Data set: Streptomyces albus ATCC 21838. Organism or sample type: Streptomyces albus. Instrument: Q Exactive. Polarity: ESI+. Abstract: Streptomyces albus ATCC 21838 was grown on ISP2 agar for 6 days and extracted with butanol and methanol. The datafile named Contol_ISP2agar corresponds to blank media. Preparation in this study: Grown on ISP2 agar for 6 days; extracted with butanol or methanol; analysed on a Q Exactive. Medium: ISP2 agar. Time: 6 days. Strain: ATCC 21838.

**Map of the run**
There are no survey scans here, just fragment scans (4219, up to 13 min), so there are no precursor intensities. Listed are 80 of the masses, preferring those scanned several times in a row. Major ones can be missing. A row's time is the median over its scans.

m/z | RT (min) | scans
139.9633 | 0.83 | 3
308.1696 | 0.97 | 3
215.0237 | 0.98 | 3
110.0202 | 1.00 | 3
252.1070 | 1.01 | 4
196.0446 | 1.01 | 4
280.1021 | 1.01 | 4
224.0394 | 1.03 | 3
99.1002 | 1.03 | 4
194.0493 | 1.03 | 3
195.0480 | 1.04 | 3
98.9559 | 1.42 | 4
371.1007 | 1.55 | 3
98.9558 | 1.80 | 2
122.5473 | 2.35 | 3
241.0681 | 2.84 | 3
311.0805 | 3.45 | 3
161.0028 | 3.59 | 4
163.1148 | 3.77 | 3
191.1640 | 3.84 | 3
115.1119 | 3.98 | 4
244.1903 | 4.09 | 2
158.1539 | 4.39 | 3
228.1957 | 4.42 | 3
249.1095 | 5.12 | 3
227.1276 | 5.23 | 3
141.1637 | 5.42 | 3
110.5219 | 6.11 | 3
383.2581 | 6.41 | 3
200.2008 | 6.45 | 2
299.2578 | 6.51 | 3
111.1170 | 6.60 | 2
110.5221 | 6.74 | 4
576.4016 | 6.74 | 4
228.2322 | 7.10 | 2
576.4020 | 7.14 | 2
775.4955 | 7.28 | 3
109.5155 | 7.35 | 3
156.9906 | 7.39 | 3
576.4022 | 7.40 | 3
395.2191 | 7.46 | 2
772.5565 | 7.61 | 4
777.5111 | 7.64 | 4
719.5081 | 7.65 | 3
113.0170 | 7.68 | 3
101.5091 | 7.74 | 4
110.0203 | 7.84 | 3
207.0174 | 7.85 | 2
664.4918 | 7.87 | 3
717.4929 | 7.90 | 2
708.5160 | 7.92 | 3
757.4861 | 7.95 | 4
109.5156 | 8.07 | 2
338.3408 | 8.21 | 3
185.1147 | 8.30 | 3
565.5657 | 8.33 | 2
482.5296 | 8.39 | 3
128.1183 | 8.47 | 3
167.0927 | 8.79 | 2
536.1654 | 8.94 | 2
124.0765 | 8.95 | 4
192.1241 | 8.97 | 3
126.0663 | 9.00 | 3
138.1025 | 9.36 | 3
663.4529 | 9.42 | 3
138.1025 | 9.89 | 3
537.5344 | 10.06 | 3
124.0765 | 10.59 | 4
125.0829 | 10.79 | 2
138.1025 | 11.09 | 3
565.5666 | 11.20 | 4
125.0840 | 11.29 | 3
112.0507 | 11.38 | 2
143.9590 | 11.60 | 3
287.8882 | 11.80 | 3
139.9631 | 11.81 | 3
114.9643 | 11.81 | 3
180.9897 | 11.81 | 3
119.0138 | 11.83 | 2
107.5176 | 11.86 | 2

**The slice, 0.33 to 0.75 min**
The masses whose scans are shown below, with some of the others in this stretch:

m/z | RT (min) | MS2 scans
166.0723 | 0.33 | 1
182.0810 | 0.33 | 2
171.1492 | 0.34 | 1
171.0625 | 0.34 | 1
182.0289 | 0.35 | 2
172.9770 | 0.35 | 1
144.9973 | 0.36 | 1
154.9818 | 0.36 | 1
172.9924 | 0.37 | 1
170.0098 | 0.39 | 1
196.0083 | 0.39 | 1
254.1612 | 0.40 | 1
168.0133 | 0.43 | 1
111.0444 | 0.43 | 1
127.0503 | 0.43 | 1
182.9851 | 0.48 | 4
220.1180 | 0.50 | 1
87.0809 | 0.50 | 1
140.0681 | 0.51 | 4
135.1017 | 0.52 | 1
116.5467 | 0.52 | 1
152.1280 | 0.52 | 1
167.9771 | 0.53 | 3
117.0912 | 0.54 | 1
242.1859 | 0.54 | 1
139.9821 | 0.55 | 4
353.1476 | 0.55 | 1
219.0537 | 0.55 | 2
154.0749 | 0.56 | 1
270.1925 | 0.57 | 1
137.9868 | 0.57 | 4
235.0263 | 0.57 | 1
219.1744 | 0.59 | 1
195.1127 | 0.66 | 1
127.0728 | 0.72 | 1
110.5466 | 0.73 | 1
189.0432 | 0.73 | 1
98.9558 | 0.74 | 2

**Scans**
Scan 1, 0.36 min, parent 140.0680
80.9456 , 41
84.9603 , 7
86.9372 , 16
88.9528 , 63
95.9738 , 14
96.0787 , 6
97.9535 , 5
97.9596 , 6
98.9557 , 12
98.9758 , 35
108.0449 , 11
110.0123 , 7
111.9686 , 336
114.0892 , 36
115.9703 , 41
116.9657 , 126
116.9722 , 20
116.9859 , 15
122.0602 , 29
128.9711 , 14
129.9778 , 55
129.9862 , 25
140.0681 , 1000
Reads as inorganic or metal-containing ion. A better scan would help confirm this. Estimated probability 0.78.

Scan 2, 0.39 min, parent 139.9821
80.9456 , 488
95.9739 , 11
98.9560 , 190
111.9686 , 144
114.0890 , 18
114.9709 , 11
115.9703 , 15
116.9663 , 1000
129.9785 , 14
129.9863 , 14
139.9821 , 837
Reads as inorganic or metal-containing ion. Estimated probability 0.80.

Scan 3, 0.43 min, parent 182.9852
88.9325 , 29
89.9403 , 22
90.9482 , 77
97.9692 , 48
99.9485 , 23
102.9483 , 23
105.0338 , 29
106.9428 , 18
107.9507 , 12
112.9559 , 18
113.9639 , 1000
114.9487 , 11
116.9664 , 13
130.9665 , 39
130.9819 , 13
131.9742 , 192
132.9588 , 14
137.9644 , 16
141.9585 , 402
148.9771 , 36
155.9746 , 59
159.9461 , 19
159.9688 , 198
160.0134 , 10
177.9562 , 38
Reads as inorganic or metal-containing ion. Estimated probability 0.80.

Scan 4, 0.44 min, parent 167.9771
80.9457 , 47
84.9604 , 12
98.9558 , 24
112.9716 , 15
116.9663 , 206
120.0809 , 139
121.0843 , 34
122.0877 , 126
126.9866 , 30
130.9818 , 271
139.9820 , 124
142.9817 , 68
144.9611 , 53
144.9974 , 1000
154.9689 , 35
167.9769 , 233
Reads as inorganic or metal-containing ion. Estimated probability 0.80.

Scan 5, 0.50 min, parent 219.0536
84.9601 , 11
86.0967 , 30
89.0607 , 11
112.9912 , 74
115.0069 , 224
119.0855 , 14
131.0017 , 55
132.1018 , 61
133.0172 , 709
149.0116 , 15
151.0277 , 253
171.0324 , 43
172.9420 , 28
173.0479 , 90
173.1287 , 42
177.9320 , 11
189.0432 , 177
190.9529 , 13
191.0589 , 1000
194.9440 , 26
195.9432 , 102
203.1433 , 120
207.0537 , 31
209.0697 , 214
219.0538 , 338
Likely calcium adduct ion: CaC7H15O5+. Estimated probability 0.96.

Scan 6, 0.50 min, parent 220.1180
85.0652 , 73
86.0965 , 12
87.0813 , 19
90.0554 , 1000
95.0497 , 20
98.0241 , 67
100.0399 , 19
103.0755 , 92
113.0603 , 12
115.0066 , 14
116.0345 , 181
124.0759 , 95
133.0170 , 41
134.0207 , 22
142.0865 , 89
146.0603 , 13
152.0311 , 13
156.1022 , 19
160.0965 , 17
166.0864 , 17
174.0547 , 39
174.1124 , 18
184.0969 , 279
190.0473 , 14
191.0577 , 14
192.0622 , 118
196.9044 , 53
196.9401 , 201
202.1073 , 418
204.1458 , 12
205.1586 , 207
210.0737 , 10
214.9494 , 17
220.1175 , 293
Tentative: pantothenic acid (C9H17NO5, [M+H]+), CC(C)(CO)C(O)C(=O)NCCC(=O)O, or a close isomer.
Assigned peaks:
220.1175 C9H18NO5+ precursor
202.1073 C9H16NO4+ (loss of H2O)
184.0969 C9H14NO3+ (loss of 2 H2O)
174.1124 C8H16NO3+ (loss of CH2O2)
166.0864 C9H12NO2+ (loss of 3 H2O)
160.0965 C7H14NO3+ (loss of C2H4O2)
156.1022 C8H14NO2+ (loss of CH2O2 + H2O)
142.0865 C7H12NO2+ (loss of C2H6O3)
124.0759 C7H10NO+
116.0345 C4H6NO3+ (loss of C5H12O2)
113.0603 C6H9O2+ (loss of C3H9NO3)
103.0755 C5H11O2+ (loss of C4H7NO3)
100.0399 C4H6NO2+ (loss of C5H12O3)
98.0241 C4H4NO2+
95.0497 C6H7O+
90.0554 C3H8NO2+ (loss of C6H10O3)
87.0813 C5H11O+ (loss of C4H7NO4)
85.0652 C5H9O+ (loss of C4H9NO4)

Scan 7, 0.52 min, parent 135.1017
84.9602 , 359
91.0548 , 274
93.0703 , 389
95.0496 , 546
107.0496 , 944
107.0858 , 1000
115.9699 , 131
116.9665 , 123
Best ion formula, uncertain: C6H15O3+. This ion alone may not settle the call. Some main peaks are unassigned, so the spectrum may be mixed.

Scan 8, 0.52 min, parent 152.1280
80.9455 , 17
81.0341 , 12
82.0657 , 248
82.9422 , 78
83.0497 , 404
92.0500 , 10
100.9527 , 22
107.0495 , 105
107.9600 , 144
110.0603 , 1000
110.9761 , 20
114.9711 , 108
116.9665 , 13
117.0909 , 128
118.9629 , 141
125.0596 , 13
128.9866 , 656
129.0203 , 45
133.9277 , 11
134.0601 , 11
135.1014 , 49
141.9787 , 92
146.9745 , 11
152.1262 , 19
Best ion formula, uncertain: C6H18NO3+. This spectrum alone may not be enough to confirm it. Some main peaks are unassigned, so the spectrum may be mixed.

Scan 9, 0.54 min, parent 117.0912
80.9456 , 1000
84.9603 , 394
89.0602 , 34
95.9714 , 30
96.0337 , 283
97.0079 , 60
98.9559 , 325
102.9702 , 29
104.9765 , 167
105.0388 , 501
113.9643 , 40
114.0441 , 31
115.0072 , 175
Likely formula C6H12O2 ([M+H]+, ion C6H13O2+). Some main peaks are unassigned, so the spectrum may be mixed.

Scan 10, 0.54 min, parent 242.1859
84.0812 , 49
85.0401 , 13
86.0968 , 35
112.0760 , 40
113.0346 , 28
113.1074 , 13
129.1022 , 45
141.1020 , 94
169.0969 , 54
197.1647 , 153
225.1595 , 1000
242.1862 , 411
Likely formula C12H23N3O2 ([M+H]+, ion C12H24N3O2+). Estimated probability 0.74.
Assigned peaks:
242.1862 C12H24N3O2+ precursor
225.1595 C12H21N2O2+ (loss of NH3)
197.1647 C11H21N2O+ (loss of CH3NO)
169.0969 C8H13N2O2+ (loss of C4H11N)
141.1020 C7H13N2O+ (loss of C5H11NO)
129.1022 C6H13N2O+ (loss of C6H11NO)
112.0760 C6H10NO+ (loss of C6H14N2O)
84.0812 C5H10N+ (loss of C7H14N2O2)
Chance of each structure for C12H23N3O2 [M+H]+:
3-(4-aminobutyl)-6-(2-methylpropyl)piperazine-2,5-dione, CC(C)CC1NC(=O)C(CCCCN)NC1=O: 0.40
3-(4-aminobutyl)-6-[(2S)-butan-2-yl]piperazine-2,5-dione, CCC(C)C1NC(=O)C(CCCCN)NC1=O (in silico): 0.10
something else: 0.50

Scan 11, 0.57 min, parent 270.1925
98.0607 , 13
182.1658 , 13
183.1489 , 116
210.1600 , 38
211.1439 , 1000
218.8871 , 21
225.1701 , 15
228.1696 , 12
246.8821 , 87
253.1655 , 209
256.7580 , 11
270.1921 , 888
[M+H]+ of C12H23N5O2; a weak lead is cyclo(L-Leu-Arg), CC(C)CC1NC(=O)C(CCCNC(=N)N)NC1=O or something close to it. Estimated probability 0.51.
Assigned peaks:
270.1921 C12H24N5O2+ precursor
253.1655 C12H21N4O2+ (loss of NH3)
211.1439 C11H19N2O2+ (loss of CH5N3)
183.1489 C10H19N2O+ (loss of C2H5N3O)
Chance of each structure for C12H23N5O2 [M+H]+:
cyclo(L-Leu-Arg), CC(C)CC1NC(=O)C(CCCNC(=N)N)NC1=O: 0.36
CCC(C)C1NC(=O)C(CCCNC(=N)N)NC1=O (in silico): 0.08
something else: 0.56

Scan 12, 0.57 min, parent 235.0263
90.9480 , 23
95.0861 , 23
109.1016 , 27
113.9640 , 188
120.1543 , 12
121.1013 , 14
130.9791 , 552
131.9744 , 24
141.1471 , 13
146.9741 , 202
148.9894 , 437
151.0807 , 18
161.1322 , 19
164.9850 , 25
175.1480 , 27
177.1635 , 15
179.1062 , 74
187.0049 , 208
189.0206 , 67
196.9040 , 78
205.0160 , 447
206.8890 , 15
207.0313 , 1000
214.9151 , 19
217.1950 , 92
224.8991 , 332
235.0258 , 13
Likely iron adduct ion: FeC7H15O5+. Estimated probability 0.92.

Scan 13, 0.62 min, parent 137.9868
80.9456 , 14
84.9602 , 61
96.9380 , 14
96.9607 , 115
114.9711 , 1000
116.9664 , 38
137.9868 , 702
Reads as inorganic or metal-containing ion. Estimated probability 0.80.

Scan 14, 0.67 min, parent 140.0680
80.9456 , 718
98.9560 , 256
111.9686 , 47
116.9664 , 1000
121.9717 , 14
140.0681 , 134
Reads as inorganic or metal-containing ion. Estimated probability 0.80.

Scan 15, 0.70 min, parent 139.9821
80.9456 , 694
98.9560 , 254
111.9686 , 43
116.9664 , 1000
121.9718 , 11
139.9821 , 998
Reads as inorganic or metal-containing ion. Estimated probability 0.80.

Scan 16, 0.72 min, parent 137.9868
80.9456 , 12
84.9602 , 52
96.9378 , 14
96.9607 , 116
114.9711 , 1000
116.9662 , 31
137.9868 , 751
Reads as inorganic or metal-containing ion. Estimated probability 0.80.

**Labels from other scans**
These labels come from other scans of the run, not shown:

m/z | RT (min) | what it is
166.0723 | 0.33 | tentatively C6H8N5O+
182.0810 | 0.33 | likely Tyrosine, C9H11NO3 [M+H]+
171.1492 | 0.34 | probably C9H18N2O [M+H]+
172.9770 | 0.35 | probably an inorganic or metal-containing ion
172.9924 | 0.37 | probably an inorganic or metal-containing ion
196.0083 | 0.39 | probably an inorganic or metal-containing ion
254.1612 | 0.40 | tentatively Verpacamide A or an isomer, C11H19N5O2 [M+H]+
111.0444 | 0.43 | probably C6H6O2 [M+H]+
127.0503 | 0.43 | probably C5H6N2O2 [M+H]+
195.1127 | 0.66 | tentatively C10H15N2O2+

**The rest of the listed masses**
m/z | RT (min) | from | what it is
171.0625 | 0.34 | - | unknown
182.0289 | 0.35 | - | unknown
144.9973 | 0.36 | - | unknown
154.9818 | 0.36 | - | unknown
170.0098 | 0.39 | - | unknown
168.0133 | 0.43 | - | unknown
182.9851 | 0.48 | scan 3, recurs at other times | probably an inorganic or metal-containing ion (perhaps background, or a peak's tail)
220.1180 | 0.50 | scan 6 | tentatively pantothenic acid or an isomer, C9H17NO5 [M+H]+
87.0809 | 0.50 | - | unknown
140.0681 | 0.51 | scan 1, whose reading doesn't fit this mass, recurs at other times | unknown (perhaps background, or a peak's tail)
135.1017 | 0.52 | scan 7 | tentatively C6H15O3+ (the spectrum may be mixed)
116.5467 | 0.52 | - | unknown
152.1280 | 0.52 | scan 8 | tentatively C6H18NO3+ (the spectrum may be mixed)
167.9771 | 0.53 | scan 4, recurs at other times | probably an inorganic or metal-containing ion (perhaps background, or a peak's tail)
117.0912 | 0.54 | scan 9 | probably C6H12O2 [M+H]+ (the spectrum may be mixed)
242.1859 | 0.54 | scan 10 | probably C12H23N3O2 [M+H]+
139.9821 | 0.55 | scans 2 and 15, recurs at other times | probably an inorganic or metal-containing ion (perhaps background, or a peak's tail)
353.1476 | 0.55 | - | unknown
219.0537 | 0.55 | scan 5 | probably a calcium adduct ion
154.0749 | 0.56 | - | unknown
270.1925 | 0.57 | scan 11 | tentatively cyclo(L-Leu-Arg) or an isomer, C12H23N5O2 [M+H]+
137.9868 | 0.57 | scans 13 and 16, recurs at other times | probably an inorganic or metal-containing ion (perhaps background, or a peak's tail)
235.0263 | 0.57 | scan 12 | probably an iron adduct ion
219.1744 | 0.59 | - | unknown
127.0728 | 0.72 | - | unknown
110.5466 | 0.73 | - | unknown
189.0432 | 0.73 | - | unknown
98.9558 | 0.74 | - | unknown